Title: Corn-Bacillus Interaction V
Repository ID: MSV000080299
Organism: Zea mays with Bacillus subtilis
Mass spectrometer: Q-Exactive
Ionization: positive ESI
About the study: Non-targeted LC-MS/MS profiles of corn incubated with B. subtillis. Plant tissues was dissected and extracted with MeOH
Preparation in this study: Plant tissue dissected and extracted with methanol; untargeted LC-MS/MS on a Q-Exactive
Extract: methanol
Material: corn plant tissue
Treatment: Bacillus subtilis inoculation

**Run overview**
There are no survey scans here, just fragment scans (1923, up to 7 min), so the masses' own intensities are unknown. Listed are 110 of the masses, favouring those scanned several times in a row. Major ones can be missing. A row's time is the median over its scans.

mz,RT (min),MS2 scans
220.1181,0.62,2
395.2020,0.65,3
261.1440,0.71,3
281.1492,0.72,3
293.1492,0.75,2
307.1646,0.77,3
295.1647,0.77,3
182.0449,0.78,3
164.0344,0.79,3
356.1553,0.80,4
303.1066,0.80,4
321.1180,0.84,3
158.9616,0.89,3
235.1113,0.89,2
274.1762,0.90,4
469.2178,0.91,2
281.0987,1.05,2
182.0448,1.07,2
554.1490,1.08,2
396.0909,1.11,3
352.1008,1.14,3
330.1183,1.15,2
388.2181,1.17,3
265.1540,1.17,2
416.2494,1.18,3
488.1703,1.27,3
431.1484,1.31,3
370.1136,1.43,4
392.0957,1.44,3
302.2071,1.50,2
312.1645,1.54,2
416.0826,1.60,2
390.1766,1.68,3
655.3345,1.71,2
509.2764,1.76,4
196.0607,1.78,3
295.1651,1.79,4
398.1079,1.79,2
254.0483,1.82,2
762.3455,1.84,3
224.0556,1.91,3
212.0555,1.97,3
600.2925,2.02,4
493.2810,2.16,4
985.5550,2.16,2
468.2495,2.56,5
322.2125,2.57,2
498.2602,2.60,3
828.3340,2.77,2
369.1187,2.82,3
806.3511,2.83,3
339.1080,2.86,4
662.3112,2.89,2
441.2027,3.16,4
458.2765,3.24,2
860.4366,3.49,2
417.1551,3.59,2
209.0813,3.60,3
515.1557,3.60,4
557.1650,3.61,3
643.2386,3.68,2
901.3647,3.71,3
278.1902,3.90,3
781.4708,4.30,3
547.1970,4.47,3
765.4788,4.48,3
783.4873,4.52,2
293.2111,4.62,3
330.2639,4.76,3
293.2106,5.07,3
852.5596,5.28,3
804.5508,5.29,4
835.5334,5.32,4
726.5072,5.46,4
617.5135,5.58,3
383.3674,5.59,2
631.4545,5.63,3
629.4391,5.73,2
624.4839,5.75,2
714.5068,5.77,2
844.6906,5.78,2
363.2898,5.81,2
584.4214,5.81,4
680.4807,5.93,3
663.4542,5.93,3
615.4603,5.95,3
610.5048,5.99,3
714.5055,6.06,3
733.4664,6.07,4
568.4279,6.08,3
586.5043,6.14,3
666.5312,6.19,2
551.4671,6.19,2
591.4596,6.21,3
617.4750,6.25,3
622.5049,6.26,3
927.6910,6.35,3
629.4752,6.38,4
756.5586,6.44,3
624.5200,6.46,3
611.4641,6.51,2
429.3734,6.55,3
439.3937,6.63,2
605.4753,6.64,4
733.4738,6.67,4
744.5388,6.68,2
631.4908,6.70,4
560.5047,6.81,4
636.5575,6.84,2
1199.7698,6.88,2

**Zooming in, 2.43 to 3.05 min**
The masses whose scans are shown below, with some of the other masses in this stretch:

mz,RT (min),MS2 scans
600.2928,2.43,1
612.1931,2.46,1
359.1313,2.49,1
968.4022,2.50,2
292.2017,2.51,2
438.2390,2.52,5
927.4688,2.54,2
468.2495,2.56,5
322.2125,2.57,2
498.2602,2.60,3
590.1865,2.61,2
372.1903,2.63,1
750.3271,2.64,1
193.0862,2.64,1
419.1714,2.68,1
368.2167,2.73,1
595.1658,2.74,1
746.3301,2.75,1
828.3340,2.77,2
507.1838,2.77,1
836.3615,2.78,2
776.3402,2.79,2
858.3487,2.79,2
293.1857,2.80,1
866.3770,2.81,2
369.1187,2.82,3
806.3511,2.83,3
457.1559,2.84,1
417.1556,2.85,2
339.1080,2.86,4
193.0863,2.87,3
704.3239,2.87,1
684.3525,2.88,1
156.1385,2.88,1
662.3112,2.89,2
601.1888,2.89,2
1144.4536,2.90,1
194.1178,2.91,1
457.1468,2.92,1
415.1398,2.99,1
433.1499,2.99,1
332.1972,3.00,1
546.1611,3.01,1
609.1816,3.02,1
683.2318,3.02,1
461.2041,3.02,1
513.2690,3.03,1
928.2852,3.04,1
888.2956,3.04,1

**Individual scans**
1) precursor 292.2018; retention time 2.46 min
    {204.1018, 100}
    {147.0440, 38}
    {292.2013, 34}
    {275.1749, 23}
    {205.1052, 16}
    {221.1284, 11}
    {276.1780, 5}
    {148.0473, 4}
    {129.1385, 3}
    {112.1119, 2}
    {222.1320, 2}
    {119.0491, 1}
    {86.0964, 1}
The ion is C16H26N3O2+.
Fragment ions:
  292.2013 = C16H26N3O2+ precursor
  275.1749 = C16H23N2O2+
  221.1284 = C12H17N2O2+
  204.1018 = C12H14NO2+
  147.0440 = C9H7O2+

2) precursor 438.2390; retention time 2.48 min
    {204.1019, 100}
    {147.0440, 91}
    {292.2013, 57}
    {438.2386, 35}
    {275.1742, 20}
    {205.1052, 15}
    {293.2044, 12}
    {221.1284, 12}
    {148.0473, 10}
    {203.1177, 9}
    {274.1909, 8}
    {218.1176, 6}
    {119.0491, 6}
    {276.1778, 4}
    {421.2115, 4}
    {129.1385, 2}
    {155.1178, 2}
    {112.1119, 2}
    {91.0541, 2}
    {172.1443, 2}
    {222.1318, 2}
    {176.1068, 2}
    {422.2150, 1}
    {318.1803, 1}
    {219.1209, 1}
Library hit: Dicoumaroyl Spermidine; C25H31N3O4; [M+H]+; C(=CC(=O)NCCCNCCCCNC(=O)C=Cc1ccc(O)cc1)c1ccc(O)cc1. Class: Benzenoids / Benzene and substituted derivatives.
Fragment ions:
  438.2386 = C25H32N3O4+ precursor
  421.2115 = C25H29N2O4+
  292.2013 = C16H26N3O2+
  275.1742 = C16H23N2O2+
  274.1909 = C16H24N3O+
  221.1284 = C12H17N2O2+ (piece *NCCCNC(=O)C=Cc1ccc(O)cc1)
  204.1019 = C12H14NO2+ (piece *CCCNC(=O)C=Cc1ccc(O)cc1)
  203.1177 = C12H15N2O+
  172.1443 = C8H18N3O+
  147.0440 = C9H7O2+ coumaroyl acylium
  129.1385 = C7H17N2+
  119.0491 = C8H7O+ (piece *C=Cc1ccc(O)cc1)

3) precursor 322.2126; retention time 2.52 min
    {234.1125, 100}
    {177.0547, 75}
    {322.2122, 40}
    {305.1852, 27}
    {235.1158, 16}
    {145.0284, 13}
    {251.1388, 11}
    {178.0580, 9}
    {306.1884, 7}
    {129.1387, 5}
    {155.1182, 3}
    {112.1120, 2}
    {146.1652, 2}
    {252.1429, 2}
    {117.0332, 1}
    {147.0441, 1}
The ion is C17H28N3O3+.
Fragment ions:
  322.2122 = C17H28N3O3+ precursor
  305.1852 = C17H25N2O3+
  251.1388 = C13H19N2O3+
  234.1125 = C13H16NO3+
  177.0547 = C10H9O3+
  145.0284 = C9H5O2+
  129.1387 = C7H17N2+

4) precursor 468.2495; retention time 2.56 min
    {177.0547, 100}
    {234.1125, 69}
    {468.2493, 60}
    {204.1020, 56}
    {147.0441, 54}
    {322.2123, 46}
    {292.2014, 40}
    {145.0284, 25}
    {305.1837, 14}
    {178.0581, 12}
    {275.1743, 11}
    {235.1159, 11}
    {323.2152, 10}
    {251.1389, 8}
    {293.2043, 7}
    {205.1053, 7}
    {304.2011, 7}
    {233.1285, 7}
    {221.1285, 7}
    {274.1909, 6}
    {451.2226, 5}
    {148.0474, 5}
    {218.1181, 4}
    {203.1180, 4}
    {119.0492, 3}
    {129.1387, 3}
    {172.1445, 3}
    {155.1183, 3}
The ion is C26H34N3O5+. Class: Cinnamic acids and derivatives.
Fragment ions:
  468.2493 = C26H34N3O5+ precursor
  451.2226 = C26H31N2O5+
  322.2123 = C17H28N3O3+
  304.2011 = C17H26N3O2+
  292.2014 = C16H26N3O2+
  275.1743 = C16H23N2O2+
  274.1909 = C16H24N3O+
  251.1389 = C13H19N2O3+
  234.1125 = C13H16NO3+
  233.1285 = C13H17N2O2+
  221.1285 = C12H17N2O2+
  218.1181 = C13H16NO2+
  204.1020 = C12H14NO2+
  203.1180 = C12H15N2O+
  177.0547 = C10H9O3+
  147.0441 = C9H7O2+
  145.0284 = C9H5O2+

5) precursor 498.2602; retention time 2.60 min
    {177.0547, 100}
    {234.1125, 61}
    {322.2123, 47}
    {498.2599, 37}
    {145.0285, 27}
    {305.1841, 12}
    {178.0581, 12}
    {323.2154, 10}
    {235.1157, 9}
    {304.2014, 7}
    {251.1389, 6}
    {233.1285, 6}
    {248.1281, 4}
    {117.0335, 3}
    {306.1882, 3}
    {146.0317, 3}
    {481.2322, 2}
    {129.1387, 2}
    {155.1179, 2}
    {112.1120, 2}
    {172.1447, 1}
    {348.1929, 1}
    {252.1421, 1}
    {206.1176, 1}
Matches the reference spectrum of Di-feruloyl-spermidine. Formula C27H35N3O6, ion [M+H]+, structure COc1cc(C=CC(=O)NCCCCNCCCNC(=O)C=Cc2ccc(O)c(OC)c2)ccc1O. (Benzenoids > Phenols).
Fragment ions:
  498.2599 = C27H36N3O6+ precursor
  322.2123 = C17H28N3O3+
  234.1125 = C13H16NO3+ (piece *CCCNC(=O)C=Cc1ccc(O)c(OC)c1)
  177.0547 = C10H9O3+ feruloyl acylium
  145.0285 = C9H5O2+

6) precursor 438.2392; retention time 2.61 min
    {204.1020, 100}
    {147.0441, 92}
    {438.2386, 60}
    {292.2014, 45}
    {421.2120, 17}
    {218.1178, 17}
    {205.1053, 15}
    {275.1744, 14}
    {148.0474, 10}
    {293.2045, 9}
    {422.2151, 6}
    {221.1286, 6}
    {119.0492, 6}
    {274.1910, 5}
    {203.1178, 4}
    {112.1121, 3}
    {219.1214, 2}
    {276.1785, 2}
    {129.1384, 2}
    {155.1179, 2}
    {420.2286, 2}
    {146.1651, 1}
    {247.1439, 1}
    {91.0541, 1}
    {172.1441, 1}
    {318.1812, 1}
The ion is C25H32N3O4+.
Fragment ions:
  438.2386 = C25H32N3O4+ precursor
  421.2120 = C25H29N2O4+
  292.2014 = C16H26N3O2+
  275.1744 = C16H23N2O2+
  274.1910 = C16H24N3O+
  221.1286 = C12H17N2O2+
  218.1178 = C13H16NO2+
  204.1020 = C12H14NO2+
  203.1178 = C12H15N2O+
  147.0441 = C9H7O2+
  119.0492 = C8H7O+

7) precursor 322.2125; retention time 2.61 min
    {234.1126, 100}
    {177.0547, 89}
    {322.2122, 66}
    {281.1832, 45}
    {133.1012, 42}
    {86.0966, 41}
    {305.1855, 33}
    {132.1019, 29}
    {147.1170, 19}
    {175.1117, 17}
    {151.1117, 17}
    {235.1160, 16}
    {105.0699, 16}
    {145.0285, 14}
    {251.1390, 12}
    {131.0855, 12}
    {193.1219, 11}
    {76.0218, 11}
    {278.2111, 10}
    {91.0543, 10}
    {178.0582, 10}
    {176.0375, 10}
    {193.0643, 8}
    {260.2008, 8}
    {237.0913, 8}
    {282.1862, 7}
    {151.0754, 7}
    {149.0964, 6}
Ion formula probably C17H28N3O3+.
Fragment ions:
  322.2122 = C17H28N3O3+ precursor
  305.1855 = C17H25N2O3+
  251.1390 = C13H19N2O3+
  234.1126 = C13H16NO3+
  193.1219 = C12H17O2+
  177.0547 = C10H9O3+
  175.1117 = C12H15O+
  151.1117 = C10H15O+
  151.0754 = C9H11O2+
  149.0964 = C10H13O+
  147.1170 = C11H15+
  145.0285 = C9H5O2+
  133.1012 = C10H13+
  132.1019 = C6H14NO2+
  131.0855 = C10H11+
  105.0699 = C8H9+
  91.0543 = C7H7+
  86.0966 = C5H12N+

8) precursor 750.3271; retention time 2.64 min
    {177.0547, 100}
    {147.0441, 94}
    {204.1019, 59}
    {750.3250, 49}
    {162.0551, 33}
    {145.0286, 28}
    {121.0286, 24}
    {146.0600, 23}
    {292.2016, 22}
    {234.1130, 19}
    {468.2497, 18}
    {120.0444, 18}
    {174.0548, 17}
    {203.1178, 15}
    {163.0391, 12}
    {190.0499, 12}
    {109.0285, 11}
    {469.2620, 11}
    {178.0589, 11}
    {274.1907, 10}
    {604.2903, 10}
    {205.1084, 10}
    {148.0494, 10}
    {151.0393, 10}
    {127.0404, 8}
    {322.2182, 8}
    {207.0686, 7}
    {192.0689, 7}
No confident formula. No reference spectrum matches.

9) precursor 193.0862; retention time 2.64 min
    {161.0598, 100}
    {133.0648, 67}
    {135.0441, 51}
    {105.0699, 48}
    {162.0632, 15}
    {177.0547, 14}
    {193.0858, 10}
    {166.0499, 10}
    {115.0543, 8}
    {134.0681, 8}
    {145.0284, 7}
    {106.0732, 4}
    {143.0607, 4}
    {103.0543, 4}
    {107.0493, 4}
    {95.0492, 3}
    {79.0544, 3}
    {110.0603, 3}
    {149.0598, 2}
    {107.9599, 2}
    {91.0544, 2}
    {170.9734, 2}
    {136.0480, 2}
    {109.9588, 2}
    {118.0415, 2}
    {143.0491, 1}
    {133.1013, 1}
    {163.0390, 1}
The ion is C11H13O3+. Class: Phenols.
Fragment ions:
  193.0858 = C11H13O3+ precursor
  177.0547 = C10H9O3+
  161.0598 = C10H9O2+
  145.0284 = C9H5O2+
  135.0441 = C8H7O2+
  133.0648 = C9H9O+
  115.0543 = C9H7+
  105.0699 = C8H9+

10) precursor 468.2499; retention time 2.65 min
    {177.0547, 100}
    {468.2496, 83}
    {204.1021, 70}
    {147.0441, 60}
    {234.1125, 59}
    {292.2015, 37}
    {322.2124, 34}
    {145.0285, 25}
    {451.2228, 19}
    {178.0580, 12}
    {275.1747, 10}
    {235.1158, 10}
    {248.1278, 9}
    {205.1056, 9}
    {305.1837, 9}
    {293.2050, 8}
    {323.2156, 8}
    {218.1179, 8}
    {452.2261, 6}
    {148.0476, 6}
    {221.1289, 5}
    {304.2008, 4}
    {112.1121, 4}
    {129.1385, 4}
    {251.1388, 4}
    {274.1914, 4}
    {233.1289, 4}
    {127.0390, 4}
The ion is C26H34N3O5+. Class: Cinnamic acids and derivatives.
Fragment ions:
  468.2496 = C26H34N3O5+ precursor
  451.2228 = C26H31N2O5+
  322.2124 = C17H28N3O3+
  304.2008 = C17H26N3O2+
  292.2015 = C16H26N3O2+
  275.1747 = C16H23N2O2+
  248.1278 = C14H18NO3+
  234.1125 = C13H16NO3+
  221.1289 = C12H17N2O2+
  218.1179 = C13H16NO2+
  204.1021 = C12H14NO2+
  177.0547 = C10H9O3+
  147.0441 = C9H7O2+
  145.0285 = C9H5O2+
  112.1121 = C7H14N+

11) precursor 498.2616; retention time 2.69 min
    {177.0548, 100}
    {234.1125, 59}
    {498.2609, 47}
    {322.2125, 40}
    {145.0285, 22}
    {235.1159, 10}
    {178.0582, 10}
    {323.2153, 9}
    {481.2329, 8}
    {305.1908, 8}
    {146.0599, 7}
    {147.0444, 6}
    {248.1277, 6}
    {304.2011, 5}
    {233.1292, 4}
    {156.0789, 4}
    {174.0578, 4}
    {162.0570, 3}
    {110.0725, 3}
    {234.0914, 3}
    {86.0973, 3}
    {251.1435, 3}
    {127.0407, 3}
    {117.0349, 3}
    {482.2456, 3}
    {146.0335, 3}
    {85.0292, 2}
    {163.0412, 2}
The ion is C27H36N3O6+. Class: Phenols.
Fragment ions:
  498.2609 = C27H36N3O6+ precursor
  481.2329 = C27H33N2O6+
  322.2125 = C17H28N3O3+
  305.1908 = C22H25O+
  304.2011 = C17H26N3O2+
  248.1277 = C14H18NO3+
  234.1125 = C13H16NO3+
  233.1292 = C13H17N2O2+
  177.0548 = C10H9O3+
  147.0444 = C9H7O2+
  146.0599 = C9H8NO+
  145.0285 = C9H5O2+

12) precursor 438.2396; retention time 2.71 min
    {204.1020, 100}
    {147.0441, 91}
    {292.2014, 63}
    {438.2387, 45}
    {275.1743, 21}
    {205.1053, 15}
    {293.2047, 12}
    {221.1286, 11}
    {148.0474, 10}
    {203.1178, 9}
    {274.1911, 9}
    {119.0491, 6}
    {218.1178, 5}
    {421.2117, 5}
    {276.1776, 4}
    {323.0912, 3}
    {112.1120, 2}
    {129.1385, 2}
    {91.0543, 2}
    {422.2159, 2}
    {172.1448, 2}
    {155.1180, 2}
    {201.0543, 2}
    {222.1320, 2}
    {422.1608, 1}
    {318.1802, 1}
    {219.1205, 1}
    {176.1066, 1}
C25H31N3O4, seen as [M+H]+. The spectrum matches Dicoumaroyl Spermidine, C(CCCNCCCNC(=O)C=Cc1ccc(O)cc1)NC(=O)C=Cc1ccc(O)cc1 (MSI level 2). Belongs to Benzene and substituted derivatives.
Fragment ions:
  438.2387 = C25H32N3O4+ precursor
  421.2117 = C25H29N2O4+
  292.2014 = C16H26N3O2+
  275.1743 = C16H23N2O2+
  274.1911 = C16H24N3O+
  221.1286 = C12H17N2O2+ (piece *NCCCNC(=O)C=Cc1ccc(O)cc1)
  204.1020 = C12H14NO2+ (piece *CCCNC(=O)C=Cc1ccc(O)cc1)
  203.1178 = C12H15N2O+
  172.1448 = C8H18N3O+
  147.0441 = C9H7O2+ coumaroyl acylium
  129.1385 = C7H17N2+
  119.0491 = C8H7O+ (piece *C=Cc1ccc(O)cc1)

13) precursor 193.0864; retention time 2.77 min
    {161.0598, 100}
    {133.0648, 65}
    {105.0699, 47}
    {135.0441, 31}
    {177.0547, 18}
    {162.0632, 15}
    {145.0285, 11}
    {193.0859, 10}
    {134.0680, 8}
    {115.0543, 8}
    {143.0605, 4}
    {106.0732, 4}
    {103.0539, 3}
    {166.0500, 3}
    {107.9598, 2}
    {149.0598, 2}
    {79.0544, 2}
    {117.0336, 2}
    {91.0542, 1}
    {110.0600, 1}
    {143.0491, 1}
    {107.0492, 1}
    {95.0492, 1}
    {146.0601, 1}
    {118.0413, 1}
The ion is C11H13O3+.
Fragment ions:
  193.0859 = C11H13O3+ precursor
  177.0547 = C10H9O3+
  161.0598 = C10H9O2+
  145.0285 = C9H5O2+
  135.0441 = C8H7O2+
  133.0648 = C9H9O+
  115.0543 = C9H7+
  105.0699 = C8H9+

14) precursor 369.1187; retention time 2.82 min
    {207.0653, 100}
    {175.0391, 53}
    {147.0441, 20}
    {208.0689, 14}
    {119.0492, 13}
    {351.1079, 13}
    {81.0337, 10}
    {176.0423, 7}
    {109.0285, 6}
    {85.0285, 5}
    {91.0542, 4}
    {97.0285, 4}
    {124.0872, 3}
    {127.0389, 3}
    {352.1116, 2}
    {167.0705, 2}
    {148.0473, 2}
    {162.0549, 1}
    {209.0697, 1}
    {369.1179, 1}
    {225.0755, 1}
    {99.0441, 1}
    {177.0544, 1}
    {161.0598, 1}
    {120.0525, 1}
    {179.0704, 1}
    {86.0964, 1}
The ion is C17H21O9+.
Fragment ions:
  369.1179 = C17H21O9+ precursor
  351.1079 = C17H19O8+
  207.0653 = C11H11O4+
  175.0391 = C10H7O3+
  147.0441 = C9H7O2+
  119.0492 = C8H7O+
  109.0285 = C6H5O2+
  91.0542 = C7H7+
  85.0285 = C4H5O2+
  81.0337 = C5H5O+

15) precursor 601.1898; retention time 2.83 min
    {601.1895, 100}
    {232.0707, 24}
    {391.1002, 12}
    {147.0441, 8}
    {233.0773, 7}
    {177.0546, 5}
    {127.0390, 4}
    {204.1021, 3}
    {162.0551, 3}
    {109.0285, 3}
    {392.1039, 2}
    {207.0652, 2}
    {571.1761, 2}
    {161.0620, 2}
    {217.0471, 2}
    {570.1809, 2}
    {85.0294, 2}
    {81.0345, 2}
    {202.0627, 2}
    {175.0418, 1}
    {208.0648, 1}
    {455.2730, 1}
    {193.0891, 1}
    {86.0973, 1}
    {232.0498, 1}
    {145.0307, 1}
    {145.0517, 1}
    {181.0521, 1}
Ion C28H34NaO13+, likely [M+Na]+ of C28H34O13; structure open.
Chance of each structure for C28H34O13 [M+Na]+:
  COc1cc(C=CC(=O)OCC2OC(Oc3c(OC)cc(C=CCO)cc3OC)C(O)C(O)C2O)cc(OC)c1O (in silico) 21%
  something else 79%
Fragment ions:
  601.1895 = C28H34NaO13+ precursor
  571.1761 = C27H32NaO12+
  391.1002 = C17H20NaO9+
  233.0773 = C11H14NaO4+
  232.0707 = C11H13NaO4+•
  217.0471 = C10H10NaO4+
  207.0652 = C11H11O4+
  177.0546 = C10H9O3+
  147.0441 = C9H7O2+
  127.0390 = C6H7O3+
  109.0285 = C6H5O2+
  85.0294 = C4H5O2+
  81.0345 = C5H5O+

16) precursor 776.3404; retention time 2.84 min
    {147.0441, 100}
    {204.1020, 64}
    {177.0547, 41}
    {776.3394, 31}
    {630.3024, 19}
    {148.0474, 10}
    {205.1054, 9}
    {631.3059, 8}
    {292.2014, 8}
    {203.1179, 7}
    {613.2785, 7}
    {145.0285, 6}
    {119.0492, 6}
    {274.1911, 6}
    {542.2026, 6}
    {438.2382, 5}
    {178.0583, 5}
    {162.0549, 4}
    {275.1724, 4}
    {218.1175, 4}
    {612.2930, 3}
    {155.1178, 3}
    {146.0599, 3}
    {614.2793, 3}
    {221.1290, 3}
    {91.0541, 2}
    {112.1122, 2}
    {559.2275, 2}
Ion C41H50N3O12+, likely [M+H]+ of C41H49N3O12; structure open.
Fragment ions:
  776.3394 = C41H50N3O12+ precursor
  630.3024 = C32H44N3O10+
  542.2026 = C28H32NO10+
  438.2382 = C25H32N3O4+
  292.2014 = C16H26N3O2+
  274.1911 = C16H24N3O+
  218.1175 = C13H16NO2+
  204.1020 = C12H14NO2+
  203.1179 = C12H15N2O+
  177.0547 = C10H9O3+
  162.0549 = C9H8NO2+
  147.0441 = C9H7O2+
  145.0285 = C9H5O2+
  119.0492 = C8H7O+

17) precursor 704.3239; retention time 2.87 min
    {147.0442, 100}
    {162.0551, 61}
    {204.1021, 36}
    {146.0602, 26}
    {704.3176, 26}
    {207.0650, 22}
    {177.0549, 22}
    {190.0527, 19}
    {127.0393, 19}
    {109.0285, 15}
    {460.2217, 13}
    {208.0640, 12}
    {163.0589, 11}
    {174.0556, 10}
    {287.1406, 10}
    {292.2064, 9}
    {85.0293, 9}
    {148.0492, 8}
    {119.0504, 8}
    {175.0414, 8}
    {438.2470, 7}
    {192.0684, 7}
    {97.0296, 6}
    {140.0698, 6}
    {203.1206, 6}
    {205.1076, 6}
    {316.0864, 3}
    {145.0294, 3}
Small ions: 127.0393 C6H7O3+, 85.0293 C4H5O2+. No confident formula. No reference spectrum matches.

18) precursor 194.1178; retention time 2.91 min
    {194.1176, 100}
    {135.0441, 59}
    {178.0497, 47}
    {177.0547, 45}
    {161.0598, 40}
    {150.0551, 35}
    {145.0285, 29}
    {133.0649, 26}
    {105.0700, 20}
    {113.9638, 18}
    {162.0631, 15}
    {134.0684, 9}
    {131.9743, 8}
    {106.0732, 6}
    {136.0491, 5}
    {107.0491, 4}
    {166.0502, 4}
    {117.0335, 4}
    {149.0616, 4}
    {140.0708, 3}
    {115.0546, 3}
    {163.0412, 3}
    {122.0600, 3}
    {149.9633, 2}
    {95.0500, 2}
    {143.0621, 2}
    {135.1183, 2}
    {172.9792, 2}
The ion is C11H16NO2+.

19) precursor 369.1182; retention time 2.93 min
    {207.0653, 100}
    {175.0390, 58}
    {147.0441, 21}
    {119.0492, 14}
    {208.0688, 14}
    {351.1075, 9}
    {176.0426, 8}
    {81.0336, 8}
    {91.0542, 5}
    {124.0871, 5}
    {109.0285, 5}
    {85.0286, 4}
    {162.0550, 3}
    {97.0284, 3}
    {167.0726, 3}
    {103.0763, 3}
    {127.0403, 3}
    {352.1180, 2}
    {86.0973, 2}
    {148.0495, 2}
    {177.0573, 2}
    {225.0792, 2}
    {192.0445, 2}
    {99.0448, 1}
The ion is C17H21O9+. Class: Cinnamic acids and derivatives.
Fragment ions:
  351.1075 = C17H19O8+
  207.0653 = C11H11O4+
  175.0390 = C10H7O3+
  147.0441 = C9H7O2+
  119.0492 = C8H7O+
  109.0285 = C6H5O2+
  91.0542 = C7H7+
  81.0336 = C5H5O+

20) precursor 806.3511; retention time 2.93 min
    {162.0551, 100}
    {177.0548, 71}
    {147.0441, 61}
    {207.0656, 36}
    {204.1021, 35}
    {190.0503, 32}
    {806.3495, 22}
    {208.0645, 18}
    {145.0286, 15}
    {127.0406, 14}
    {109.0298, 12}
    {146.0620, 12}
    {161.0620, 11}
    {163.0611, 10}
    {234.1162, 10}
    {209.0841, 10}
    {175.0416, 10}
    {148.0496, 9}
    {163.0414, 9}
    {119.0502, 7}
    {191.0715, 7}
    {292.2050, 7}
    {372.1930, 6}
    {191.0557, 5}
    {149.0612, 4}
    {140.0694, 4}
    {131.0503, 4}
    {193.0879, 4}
Ion C42H52N3O13+, likely [M+H]+ of C42H51N3O13; structure open. This scan alone may not settle the call.
Fragment ions:
  806.3495 = C42H52N3O13+ precursor
  372.1930 = C20H26N3O4+
  292.2050 = C21H26N+
  208.0645 = C13H8N2O+•
  207.0656 = C11H11O4+
  204.1021 = C12H14NO2+
  191.0715 = C11H11O3+
  190.0503 = C10H8NO3+
  177.0548 = C10H9O3+
  162.0551 = C9H8NO2+
  147.0441 = C9H7O2+
  145.0286 = C9H5O2+
  119.0502 = C8H7O+

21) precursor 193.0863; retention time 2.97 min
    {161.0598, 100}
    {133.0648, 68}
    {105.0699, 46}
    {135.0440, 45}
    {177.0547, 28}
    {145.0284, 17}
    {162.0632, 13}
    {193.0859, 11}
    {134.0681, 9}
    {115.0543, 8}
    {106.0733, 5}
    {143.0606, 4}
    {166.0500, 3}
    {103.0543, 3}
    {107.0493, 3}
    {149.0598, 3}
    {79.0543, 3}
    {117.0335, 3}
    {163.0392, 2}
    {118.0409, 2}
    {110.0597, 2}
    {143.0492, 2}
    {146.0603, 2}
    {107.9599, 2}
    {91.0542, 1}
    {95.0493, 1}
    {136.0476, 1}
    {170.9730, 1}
The ion is C11H13O3+. Class: Phenols.
Fragment ions:
  193.0859 = C11H13O3+ precursor
  177.0547 = C10H9O3+
  161.0598 = C10H9O2+
  145.0284 = C9H5O2+
  135.0440 = C8H7O2+
  133.0648 = C9H9O+
  115.0543 = C9H7+
  105.0699 = C8H9+

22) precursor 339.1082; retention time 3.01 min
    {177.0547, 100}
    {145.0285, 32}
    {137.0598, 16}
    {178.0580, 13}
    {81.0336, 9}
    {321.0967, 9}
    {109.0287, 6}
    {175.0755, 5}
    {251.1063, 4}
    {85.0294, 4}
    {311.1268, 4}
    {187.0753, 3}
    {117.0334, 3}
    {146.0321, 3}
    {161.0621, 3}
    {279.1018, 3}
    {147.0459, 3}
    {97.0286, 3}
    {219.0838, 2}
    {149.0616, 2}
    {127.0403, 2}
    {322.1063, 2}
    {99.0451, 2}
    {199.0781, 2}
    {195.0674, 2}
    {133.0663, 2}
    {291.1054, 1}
[M+H-H2O]+ of C16H20O9; a weak lead is HY-N2723, COc1cc(C=CC(=O)OCC2OC(O)C(O)C(O)C2O)ccc1O or something close to it. Class: Cinnamic acids and derivatives.
Chance of each structure for C16H20O9 [M+H-H2O]+:
  HY-N2723, COc1cc(C=CC(=O)OCC2OC(O)C(O)C(O)C2O)ccc1O 19%
  Feruloyl Hexoside, COc1cc(C=CC(=O)OC2OC(CO)C(O)C(O)C2O)ccc1O 14%
  something else 67%
Fragment ions:
  321.0967 = C16H17O7+
  177.0547 = C10H9O3+
  175.0755 = C11H11O2+
  145.0285 = C9H5O2+
  137.0598 = C8H9O2+
  109.0287 = C6H5O2+
  81.0336 = C5H5O+

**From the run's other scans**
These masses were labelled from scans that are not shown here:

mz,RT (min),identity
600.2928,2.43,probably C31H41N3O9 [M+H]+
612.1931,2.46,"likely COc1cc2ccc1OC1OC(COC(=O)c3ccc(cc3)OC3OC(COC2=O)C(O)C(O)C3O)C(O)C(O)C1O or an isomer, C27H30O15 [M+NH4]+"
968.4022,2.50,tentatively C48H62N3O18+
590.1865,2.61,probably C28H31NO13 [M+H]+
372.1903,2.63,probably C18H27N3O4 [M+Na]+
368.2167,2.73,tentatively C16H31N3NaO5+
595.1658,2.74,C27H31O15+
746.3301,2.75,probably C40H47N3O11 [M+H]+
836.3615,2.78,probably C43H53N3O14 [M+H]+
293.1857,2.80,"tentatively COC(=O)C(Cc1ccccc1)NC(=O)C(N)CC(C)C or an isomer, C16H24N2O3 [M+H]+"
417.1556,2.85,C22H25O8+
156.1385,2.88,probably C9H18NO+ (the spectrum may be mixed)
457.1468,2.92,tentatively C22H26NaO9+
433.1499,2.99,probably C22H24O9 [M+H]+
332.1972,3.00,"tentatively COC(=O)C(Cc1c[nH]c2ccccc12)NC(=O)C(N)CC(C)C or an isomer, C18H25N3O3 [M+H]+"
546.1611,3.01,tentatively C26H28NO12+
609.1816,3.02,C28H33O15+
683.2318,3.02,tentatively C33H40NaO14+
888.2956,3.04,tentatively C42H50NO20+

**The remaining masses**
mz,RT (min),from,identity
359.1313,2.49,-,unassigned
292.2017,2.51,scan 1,C16H26N3O2+
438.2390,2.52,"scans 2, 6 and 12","putatively Dicoumaroyl Spermidine, C25H31N3O4 [M+H]+"
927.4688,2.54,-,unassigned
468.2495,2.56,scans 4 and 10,C26H34N3O5+
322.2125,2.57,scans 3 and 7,C17H28N3O3+
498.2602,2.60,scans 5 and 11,"putatively Di-feruloyl-spermidine, C27H35N3O6 [M+H]+"
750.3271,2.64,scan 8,unassigned
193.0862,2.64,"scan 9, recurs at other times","C11H13O3+ (perhaps background, or a peak's tail)"
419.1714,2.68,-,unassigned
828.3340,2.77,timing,probably [M+Na]+ of the molecule that gives 806.3511 (C42H51N3O13)
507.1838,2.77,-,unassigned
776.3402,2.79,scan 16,probably C41H49N3O12 [M+H]+
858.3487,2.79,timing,probably [M+Na]+ of the molecule that gives 836.3615 (C43H53N3O14)
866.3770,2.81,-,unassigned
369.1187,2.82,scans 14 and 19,C17H21O9+
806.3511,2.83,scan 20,probably C42H51N3O13 [M+H]+
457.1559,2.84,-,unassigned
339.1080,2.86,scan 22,"tentatively HY-N2723 or an isomer, C16H20O9 [M+H-H2O]+"
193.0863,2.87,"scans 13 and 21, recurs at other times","C11H13O3+ (perhaps background, or a peak's tail)"
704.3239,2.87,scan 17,unassigned
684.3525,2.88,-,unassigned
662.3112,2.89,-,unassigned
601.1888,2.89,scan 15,probably C28H34O13 [M+Na]+
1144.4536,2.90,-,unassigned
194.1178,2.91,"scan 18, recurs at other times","probably C11H16NO2+ (perhaps background, or a peak's tail)"
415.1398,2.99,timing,probably [M+H-H2O]+ of the molecule that gives 433.1499 (C22H24O9)
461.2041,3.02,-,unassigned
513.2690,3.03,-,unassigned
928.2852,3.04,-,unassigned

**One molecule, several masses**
- At 2.78 min, 2 masses probably come from one molecule, C43H53N3O14: 836.3615 [M+H]+ and 858.3487 [M+Na]+.
- At 2.83 min, 2 masses probably come from one molecule, C42H51N3O13: 806.3511 [M+H]+ and 828.3340 [M+Na]+.
- At 2.99 min, 2 masses probably come from one molecule, C22H24O9: 433.1499 [M+H]+ and 415.1398 [M+H-H2O]+.